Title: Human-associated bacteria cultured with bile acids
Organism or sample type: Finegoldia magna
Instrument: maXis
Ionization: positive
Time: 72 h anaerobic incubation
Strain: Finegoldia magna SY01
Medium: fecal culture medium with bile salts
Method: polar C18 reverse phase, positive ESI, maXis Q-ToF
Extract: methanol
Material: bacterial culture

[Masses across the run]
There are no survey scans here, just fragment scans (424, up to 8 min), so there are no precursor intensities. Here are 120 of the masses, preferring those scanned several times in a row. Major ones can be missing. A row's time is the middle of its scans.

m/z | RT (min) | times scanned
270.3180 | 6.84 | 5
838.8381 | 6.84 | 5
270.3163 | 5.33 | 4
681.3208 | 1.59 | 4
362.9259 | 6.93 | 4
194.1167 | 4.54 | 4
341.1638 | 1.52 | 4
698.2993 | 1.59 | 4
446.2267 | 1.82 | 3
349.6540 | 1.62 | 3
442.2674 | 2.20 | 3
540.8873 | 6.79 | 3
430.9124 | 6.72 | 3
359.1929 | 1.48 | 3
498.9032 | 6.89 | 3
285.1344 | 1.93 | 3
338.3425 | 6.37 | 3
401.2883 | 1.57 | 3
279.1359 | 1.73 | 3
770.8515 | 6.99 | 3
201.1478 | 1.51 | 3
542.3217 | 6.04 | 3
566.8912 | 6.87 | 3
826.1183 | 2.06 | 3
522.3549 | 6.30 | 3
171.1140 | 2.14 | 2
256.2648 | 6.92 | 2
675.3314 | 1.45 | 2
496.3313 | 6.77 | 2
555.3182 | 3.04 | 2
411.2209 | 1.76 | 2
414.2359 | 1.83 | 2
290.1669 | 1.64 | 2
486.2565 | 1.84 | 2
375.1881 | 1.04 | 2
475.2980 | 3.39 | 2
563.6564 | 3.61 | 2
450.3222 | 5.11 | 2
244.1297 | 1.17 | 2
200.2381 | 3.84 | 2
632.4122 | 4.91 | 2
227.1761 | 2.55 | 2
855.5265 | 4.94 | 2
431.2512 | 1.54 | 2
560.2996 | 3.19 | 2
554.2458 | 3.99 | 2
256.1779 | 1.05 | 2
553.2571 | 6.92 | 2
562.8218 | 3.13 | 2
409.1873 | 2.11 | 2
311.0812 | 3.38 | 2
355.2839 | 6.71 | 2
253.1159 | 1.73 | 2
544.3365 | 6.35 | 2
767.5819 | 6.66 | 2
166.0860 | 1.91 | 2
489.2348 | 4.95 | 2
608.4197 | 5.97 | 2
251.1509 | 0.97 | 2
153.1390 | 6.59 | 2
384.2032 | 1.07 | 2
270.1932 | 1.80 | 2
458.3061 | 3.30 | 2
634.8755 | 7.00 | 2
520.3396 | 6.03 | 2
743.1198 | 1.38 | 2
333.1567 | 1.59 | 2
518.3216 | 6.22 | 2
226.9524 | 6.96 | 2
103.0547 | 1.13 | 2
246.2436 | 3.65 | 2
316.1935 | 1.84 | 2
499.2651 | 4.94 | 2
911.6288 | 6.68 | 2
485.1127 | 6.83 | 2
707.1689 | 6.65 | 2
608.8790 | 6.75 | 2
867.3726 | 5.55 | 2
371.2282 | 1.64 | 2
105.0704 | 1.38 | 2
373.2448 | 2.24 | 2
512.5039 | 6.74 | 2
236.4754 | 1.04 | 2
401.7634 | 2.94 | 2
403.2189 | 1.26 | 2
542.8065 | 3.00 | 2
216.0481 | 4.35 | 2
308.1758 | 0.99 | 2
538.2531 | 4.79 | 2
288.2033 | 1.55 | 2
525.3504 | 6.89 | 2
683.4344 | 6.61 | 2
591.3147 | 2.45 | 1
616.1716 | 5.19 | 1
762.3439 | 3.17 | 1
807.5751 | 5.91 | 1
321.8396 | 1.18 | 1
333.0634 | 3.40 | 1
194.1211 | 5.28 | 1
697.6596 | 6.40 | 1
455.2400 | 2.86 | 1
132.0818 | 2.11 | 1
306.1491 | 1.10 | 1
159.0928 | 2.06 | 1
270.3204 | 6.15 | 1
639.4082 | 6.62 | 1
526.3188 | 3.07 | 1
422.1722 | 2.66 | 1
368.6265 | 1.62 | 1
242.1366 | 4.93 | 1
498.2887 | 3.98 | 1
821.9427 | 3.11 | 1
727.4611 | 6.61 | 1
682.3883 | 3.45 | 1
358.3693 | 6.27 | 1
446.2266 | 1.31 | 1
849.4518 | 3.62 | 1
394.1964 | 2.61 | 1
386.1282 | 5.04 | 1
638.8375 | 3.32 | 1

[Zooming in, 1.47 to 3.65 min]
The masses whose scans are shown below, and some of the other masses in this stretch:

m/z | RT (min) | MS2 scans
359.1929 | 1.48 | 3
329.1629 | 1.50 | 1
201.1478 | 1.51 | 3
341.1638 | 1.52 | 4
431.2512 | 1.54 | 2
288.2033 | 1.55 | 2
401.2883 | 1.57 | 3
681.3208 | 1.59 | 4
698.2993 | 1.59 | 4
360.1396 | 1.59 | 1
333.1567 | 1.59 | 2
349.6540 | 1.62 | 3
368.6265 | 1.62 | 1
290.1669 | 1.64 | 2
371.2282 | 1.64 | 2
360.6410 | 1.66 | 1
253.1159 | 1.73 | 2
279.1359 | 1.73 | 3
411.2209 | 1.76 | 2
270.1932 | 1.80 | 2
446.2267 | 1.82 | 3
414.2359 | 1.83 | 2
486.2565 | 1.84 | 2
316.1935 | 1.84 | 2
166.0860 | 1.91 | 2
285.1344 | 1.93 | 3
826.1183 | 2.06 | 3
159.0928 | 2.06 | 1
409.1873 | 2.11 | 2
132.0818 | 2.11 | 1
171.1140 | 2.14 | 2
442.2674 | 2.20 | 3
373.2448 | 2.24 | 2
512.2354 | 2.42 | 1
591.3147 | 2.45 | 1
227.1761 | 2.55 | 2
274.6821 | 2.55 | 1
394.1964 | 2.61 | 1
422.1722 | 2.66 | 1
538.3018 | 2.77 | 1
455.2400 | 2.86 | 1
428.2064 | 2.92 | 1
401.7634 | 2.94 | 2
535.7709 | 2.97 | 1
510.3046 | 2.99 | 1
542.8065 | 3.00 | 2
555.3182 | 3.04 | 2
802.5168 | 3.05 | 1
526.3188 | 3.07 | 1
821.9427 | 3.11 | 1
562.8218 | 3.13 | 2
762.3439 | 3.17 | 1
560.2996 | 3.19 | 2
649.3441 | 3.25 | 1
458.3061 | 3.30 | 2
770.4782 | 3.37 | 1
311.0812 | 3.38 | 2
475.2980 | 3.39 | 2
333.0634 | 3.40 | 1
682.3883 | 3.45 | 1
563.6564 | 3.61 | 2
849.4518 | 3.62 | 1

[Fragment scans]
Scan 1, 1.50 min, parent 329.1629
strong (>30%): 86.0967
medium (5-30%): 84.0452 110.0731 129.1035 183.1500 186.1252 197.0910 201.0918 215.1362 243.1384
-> Low-mass fragments fit 86.0967 C5H12N+, 84.0452 C4H6NO+. Tentative formulas, best first: C15H26N2O4P+ 0.15. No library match.

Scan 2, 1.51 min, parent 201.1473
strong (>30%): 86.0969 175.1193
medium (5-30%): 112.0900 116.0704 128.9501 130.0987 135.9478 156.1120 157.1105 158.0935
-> Formula: undetermined. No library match.

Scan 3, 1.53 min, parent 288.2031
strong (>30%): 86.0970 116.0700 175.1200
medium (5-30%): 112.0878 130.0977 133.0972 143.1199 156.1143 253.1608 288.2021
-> Ion C12H26N5O3+, likely [M+H]+ of C12H25N5O3; structure open.
Structure candidates for C12H25N5O3 [M+H]+, most likely first: LR dipeptide, CC(C)CC(N)C(=O)NC(CCCN=C(N)N)C(=O)O: 0.10; isoleucylarginine, CCC(C)C(N)C(=O)NC(CCCN=C(N)N)C(=O)O: 0.07; other: 0.83
Annotated peaks: 288.2021 = C12H26N5O3+ precursor; 133.0972 = C5H13N2O2+; 130.0977 = C5H12N3O+; 116.0700 = C5H10NO2+; 112.0878 = C5H10N3+; 86.0970 = C5H12N+

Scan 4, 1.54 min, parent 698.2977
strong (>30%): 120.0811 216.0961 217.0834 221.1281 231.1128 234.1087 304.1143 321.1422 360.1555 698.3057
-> Ion C29H44N7O13+, likely [M+H]+ of C29H43N7O13; structure open.
Structure candidates for C29H43N7O13 [M+H]+, most likely first: CC(O)C(NC(=O)C(N)Cc1ccccc1)C(=O)NC(CCC(=O)O)C(=O)NC(CO)C(=O)NC(CCC(N)=O)C(=O)NC(CO)C(=O)O (in silico): 0.17; other: 0.83
Annotated peaks: 698.3057 = C29H44N7O13+ precursor; 231.1128 = C13H15N2O2+; 221.1281 = C12H17N2O2+; 217.0834 = C9H9N6O+; 216.0961 = C6H12N6O3+•; 120.0811 = C8H10N+

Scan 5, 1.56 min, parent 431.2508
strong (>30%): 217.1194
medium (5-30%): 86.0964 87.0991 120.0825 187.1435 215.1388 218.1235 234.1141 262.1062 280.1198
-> Ion C19H35N4O7+, likely [M+H]+ of C19H34N4O7; structure open.
Structure candidates for C19H34N4O7 [M+H]+, most likely first: CC(C)CC(N)C(=O)NC(C(=O)N1CCCC1C(=O)NC(C(=O)O)C(C)O)C(C)O (in silico): 0.07; CCC(C)C(N)C(=O)NC(C(=O)N1CCCC1C(=O)NC(C(=O)O)C(C)O)C(C)O (in silico): 0.06; other: 0.87
Annotated peaks: 234.1141 = C16H14N2+•; 217.1194 = C9H17N2O4+; 215.1388 = C10H19N2O3+; 187.1435 = C9H19N2O2+; 86.0964 = C5H12N+

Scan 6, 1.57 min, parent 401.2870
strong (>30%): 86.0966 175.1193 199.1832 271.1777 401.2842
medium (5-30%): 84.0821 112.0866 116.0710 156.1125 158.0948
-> Ion C18H37N6O4+, likely [M+H]+ of C18H36N6O4; structure open. Likely class: Polypeptides.
Structure candidates for C18H36N6O4 [M+H]+, most likely first: IIR, CCC(C)C(N)C(=O)NC(C(=O)NC(CCCN=C(N)N)C(=O)O)C(C)CC: 0.21; leucylisoleucylarginine, CCC(C)C(NC(=O)C(N)CC(C)C)C(=O)NC(CCCN=C(N)N)C(=O)O: 0.17; leucylleucylarginine, CC(C)CC(N)C(=O)NC(CC(C)C)C(=O)NC(CCCN=C(N)N)C(=O)O: 0.10; isoleucylleucylarginine, CCC(C)C(N)C(=O)NC(CC(C)C)C(=O)NC(CCCN=C(N)N)C(=O)O: 0.05; other: 0.47
Annotated peaks: 401.2842 = C18H37N6O4+ precursor; 175.1193 = C6H15N4O2+; 156.1125 = C7H14N3O+; 116.0710 = C5H10NO2+; 112.0866 = C5H10N3+; 86.0966 = C5H12N+

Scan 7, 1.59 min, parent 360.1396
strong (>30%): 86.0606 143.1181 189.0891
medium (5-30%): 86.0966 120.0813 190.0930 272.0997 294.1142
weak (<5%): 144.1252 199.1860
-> Low-mass fragments fit 143.1181 C7H15N2O+, 120.0813 C8H10N+, 86.0966 C5H12N+, 86.0606 C4H8NO+. Tentative formulas, best first: C14H22N3O8+ 0.20. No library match.

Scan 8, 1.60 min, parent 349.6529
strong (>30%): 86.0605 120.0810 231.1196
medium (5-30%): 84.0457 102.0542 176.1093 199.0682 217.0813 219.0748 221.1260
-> Low-mass fragments fit 120.0810 C8H10N+, 102.0542 C4H8NO2+, 86.0605 C4H8NO+. Formula: undetermined. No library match.

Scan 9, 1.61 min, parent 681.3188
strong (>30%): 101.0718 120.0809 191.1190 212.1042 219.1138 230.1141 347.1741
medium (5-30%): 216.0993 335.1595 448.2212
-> Ion C29H45N8O11+, likely [M+H]+ of C29H44N8O11; structure open. Likely class: Polypeptides.
Structure candidates for C29H44N8O11 [M+H]+, most likely first: CC(NC(=O)C(N)Cc1ccccc1)C(=O)NC(CCC(N)=O)C(=O)NC(C(=O)NC(CCC(N)=O)C(=O)NC(CO)C(=O)O)C(C)O (in silico): 0.19; other: 0.81
Annotated peaks: 219.1138 = C12H15N2O2+; 216.0993 = C9H10N7+; 212.1042 = C11H16O4+•; 120.0809 = C8H10N+; 101.0718 = C4H9N2O+

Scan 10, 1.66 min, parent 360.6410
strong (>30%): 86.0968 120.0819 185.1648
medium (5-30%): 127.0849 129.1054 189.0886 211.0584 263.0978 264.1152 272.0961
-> Low-mass fragments fit 86.0968 C5H12N+. Formula: undetermined. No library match.

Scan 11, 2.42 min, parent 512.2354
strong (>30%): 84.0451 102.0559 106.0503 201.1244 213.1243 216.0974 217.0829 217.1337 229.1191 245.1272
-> Low-mass fragments fit 106.0503 C3H8NO3+, 84.0451 C4H6NO+. Formula: undetermined. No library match.

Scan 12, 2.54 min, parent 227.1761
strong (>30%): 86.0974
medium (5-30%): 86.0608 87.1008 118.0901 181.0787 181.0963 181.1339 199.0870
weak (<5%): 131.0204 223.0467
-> Best ion formula, uncertain: C12H23N2O2+.

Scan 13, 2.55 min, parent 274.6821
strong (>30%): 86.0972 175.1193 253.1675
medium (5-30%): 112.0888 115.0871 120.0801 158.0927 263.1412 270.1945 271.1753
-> Formula: undetermined. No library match.

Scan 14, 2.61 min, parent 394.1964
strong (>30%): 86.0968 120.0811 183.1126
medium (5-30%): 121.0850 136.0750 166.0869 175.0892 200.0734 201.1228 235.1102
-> Ion C19H28N3O6+, likely [M+H]+ of C19H27N3O6; structure open.
Annotated peaks: 201.1228 = C9H17N2O3+; 183.1126 = C9H15N2O2+; 166.0869 = C9H12NO2+; 136.0750 = C8H10NO+; 120.0811 = C8H10N+; 86.0968 = C5H12N+

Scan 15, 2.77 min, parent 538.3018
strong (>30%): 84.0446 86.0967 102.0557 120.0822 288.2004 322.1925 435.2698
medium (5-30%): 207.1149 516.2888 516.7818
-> Low-mass fragments fit 102.0557 C4H8NO2+, 86.0967 C5H12N+, 84.0446 C4H6NO+. Formula: undetermined. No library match.

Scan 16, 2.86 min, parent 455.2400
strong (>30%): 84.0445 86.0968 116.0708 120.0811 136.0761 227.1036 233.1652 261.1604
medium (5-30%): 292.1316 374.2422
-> Low-mass fragments fit 136.0761 C8H10NO+, 120.0811 C8H10N+, 116.0708 C5H10NO2+, 86.0968 C5H12N+, 84.0445 C4H6NO+. Tentative formulas, best first: C22H35N2O8+ 0.15. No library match.

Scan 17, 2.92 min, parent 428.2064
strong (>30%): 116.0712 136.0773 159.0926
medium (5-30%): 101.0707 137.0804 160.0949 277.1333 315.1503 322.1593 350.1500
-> Low-mass fragments fit 116.0712 C5H10NO2+, 101.0707 C4H9N2O+. Formula: undetermined. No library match.

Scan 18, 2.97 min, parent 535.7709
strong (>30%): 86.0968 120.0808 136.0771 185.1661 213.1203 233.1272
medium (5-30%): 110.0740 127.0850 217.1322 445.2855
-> Low-mass fragments fit 120.0808 C8H10N+, 86.0968 C5H12N+. Formula: undetermined. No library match.

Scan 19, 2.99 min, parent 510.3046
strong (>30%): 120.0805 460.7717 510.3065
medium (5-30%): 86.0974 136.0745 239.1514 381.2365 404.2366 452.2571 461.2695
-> Low-mass fragments fit 120.0805 C8H10N+, 86.0974 C5H12N+. Formula: undetermined. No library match.

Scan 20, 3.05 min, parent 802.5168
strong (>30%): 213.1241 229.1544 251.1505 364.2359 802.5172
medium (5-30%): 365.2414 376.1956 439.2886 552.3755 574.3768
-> Tentatively CC(C)CC(N)C(=O)NC(Cc1cnc[nH]1)C(=O)NC(CC(C)C)C(=O)N1CCCC1C(=O)NC(CC(C)C)C(=O)N1CCCC1C(=O)NC(CC(C)C)C(=O)O or a related isomer (C40H67N9O8, [M+H]+).
Annotated peaks: 802.5172 = C40H68N9O8+ precursor; 439.2886 = C17H39N6O7+; 251.1505 = C12H19N4O2+; 229.1544 = C11H21N2O3+; 213.1241 = C10H17N2O3+

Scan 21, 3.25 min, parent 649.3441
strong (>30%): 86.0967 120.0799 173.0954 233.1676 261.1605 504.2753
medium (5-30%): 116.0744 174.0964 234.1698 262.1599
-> Low-mass fragments fit 120.0799 C8H10N+, 86.0967 C5H12N+. Formula: undetermined. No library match.

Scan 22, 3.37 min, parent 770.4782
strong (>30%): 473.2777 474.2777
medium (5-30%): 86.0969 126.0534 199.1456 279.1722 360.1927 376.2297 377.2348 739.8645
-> Ion C40H64N7O8+, likely [M+H]+ of C40H63N7O8; structure open. Likely class: Polypeptides. A better scan would help confirm this.
Structure candidates for C40H63N7O8 [M+H]+, most likely first: CC(C)CC(NC(=O)C(Cc1ccccc1)NC(=O)C1CCCN1C(=O)C1CCCN1C(=O)C(NC(=O)C(NC(=O)C(N)C(C)C)C(C)C)C(C)C)C(=O)O (in silico): 0.13; other: 0.87
Annotated peaks: 474.2777 = C29H36N3O3+; 376.2297 = C14H30N7O5+; 279.1722 = C18H21N3+•; 126.0534 = C4H6N4O+•; 86.0969 = C5H12N+

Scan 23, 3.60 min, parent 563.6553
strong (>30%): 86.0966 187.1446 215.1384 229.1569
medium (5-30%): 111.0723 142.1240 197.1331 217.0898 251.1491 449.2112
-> Low-mass fragments fit 86.0966 C5H12N+. Formula: undetermined. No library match.

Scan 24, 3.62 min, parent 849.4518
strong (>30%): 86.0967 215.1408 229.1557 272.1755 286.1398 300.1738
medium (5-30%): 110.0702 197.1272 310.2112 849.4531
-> Low-mass fragments fit 86.0967 C5H12N+. Formula: undetermined. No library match.

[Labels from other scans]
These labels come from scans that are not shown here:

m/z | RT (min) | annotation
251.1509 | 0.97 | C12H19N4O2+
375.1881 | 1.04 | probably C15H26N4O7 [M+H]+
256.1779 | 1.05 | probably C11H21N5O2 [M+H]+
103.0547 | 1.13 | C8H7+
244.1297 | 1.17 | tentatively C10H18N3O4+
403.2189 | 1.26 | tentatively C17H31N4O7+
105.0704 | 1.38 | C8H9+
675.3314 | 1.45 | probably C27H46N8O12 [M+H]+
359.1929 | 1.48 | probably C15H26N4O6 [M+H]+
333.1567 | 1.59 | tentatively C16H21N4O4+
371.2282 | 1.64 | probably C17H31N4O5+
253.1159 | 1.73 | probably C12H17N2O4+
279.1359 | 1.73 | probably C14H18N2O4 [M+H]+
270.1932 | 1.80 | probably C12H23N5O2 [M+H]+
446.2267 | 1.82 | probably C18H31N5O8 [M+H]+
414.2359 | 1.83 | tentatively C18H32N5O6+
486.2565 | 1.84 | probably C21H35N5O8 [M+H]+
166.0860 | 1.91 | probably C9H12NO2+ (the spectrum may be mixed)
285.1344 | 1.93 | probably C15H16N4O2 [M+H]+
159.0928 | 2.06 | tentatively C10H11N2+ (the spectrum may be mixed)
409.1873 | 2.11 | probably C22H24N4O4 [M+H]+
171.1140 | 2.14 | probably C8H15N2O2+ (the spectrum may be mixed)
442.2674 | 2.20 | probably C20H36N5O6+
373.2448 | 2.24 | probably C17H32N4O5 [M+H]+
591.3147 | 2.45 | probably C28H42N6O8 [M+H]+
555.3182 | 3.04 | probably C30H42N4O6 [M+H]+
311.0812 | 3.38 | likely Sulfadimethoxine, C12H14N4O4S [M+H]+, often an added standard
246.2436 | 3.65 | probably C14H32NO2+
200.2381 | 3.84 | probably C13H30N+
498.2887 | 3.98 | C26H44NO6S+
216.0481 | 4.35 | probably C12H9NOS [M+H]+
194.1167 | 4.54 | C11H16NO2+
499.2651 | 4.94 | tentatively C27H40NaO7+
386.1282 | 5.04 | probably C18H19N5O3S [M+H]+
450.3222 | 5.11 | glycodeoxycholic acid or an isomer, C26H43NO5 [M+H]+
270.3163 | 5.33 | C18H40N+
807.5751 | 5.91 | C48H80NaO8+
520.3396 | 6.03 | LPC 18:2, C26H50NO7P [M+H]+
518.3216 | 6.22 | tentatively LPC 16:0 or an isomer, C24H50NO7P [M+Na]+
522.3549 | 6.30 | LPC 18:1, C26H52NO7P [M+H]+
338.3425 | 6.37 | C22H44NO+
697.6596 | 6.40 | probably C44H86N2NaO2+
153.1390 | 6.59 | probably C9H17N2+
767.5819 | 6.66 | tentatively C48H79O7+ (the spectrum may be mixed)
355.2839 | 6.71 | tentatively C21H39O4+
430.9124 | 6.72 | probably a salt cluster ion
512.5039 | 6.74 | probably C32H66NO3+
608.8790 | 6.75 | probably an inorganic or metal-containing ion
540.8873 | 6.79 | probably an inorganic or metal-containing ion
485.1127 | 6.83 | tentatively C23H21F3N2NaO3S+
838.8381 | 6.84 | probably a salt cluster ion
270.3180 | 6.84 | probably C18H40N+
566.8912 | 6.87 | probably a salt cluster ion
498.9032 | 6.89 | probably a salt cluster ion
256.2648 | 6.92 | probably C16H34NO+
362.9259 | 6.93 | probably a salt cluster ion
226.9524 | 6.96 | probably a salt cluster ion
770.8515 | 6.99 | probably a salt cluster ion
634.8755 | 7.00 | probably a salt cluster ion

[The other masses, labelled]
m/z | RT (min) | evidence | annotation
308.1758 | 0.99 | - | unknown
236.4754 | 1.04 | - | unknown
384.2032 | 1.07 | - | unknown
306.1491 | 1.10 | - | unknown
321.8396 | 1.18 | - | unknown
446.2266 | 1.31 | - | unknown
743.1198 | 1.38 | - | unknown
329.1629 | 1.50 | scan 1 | unknown
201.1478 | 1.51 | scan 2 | unknown
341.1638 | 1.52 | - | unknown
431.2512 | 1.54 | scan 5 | probably C19H34N4O7 [M+H]+
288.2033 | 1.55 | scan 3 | probably C12H25N5O3 [M+H]+
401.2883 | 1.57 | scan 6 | probably C18H36N6O4 [M+H]+
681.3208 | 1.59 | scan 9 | probably C29H44N8O11 [M+H]+
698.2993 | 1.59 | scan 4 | probably C29H43N7O13 [M+H]+
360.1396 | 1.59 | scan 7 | unknown
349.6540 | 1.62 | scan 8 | unknown
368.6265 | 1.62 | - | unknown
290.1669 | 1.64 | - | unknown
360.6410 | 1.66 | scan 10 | unknown
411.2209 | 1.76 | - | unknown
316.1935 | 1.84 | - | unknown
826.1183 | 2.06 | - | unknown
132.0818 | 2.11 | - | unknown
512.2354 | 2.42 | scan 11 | unknown
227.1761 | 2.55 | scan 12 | tentatively C12H23N2O2+
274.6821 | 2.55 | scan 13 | unknown
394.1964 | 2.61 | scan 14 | probably C19H27N3O6 [M+H]+
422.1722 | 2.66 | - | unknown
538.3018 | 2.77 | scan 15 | unknown
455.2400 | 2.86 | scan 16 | unknown
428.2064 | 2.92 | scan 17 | unknown
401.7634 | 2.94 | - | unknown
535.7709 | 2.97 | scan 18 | unknown
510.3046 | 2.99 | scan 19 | unknown
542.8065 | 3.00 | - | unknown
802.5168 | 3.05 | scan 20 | tentatively CC(C)CC(N)C(=O)NC(Cc1cnc[nH]1)C(=O)NC(CC(C)C)C(=O)N1CCCC1C(=O)NC(CC(C)C)C(=O)N1CCCC1C(=O)NC(CC(C)C)C(=O)O or an isomer, C40H67N9O8 [M+H]+
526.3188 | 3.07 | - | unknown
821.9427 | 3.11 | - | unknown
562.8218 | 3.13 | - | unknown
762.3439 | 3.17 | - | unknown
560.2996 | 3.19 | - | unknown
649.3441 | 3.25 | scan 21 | unknown
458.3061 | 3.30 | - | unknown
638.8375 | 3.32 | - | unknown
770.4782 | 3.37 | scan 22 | probably C40H63N7O8 [M+H]+
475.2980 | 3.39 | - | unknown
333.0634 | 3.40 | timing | probably [M+Na]+ of the molecule that gives 311.0812 (likely Sulfadimethoxine), often an added standard
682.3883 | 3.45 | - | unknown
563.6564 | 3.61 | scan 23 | unknown
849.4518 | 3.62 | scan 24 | unknown
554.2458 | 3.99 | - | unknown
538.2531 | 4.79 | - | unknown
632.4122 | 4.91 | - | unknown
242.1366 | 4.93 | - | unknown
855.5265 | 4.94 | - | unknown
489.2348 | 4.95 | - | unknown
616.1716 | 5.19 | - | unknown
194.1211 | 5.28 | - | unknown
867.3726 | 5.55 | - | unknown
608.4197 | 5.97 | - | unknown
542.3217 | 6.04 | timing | probably [M+Na]+ of the molecule that gives 520.3396 (LPC 18:2)
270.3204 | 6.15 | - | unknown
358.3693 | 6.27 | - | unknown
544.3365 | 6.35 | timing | probably [M+Na]+ of the molecule that gives 522.3549 (LPC 18:1)
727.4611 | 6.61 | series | likely a PEG-type polymer or detergent, in a series with steps of C2H4O
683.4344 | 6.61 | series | likely a PEG-type polymer or detergent, in a series with steps of C2H4O
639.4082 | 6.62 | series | likely a PEG-type polymer or detergent, in a series with steps of C2H4O
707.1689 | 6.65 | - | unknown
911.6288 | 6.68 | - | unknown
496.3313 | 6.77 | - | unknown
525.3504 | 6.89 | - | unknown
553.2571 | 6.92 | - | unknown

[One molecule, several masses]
- At 3.38 min, 2 masses probably come from one molecule, likely Sulfadimethoxine (C12H14N4O4S), often an added standard: 311.0812 [M+H]+ and 333.0634 [M+Na]+.
- At 6.03 min, 2 masses probably come from one molecule, LPC 18:2 (C26H50NO7P): 520.3396 [M+H]+ and 542.3217 [M+Na]+.
- At 6.30 min, 2 masses probably come from one molecule, LPC 18:1 (C26H52NO7P): 522.3549 [M+H]+ and 544.3365 [M+Na]+.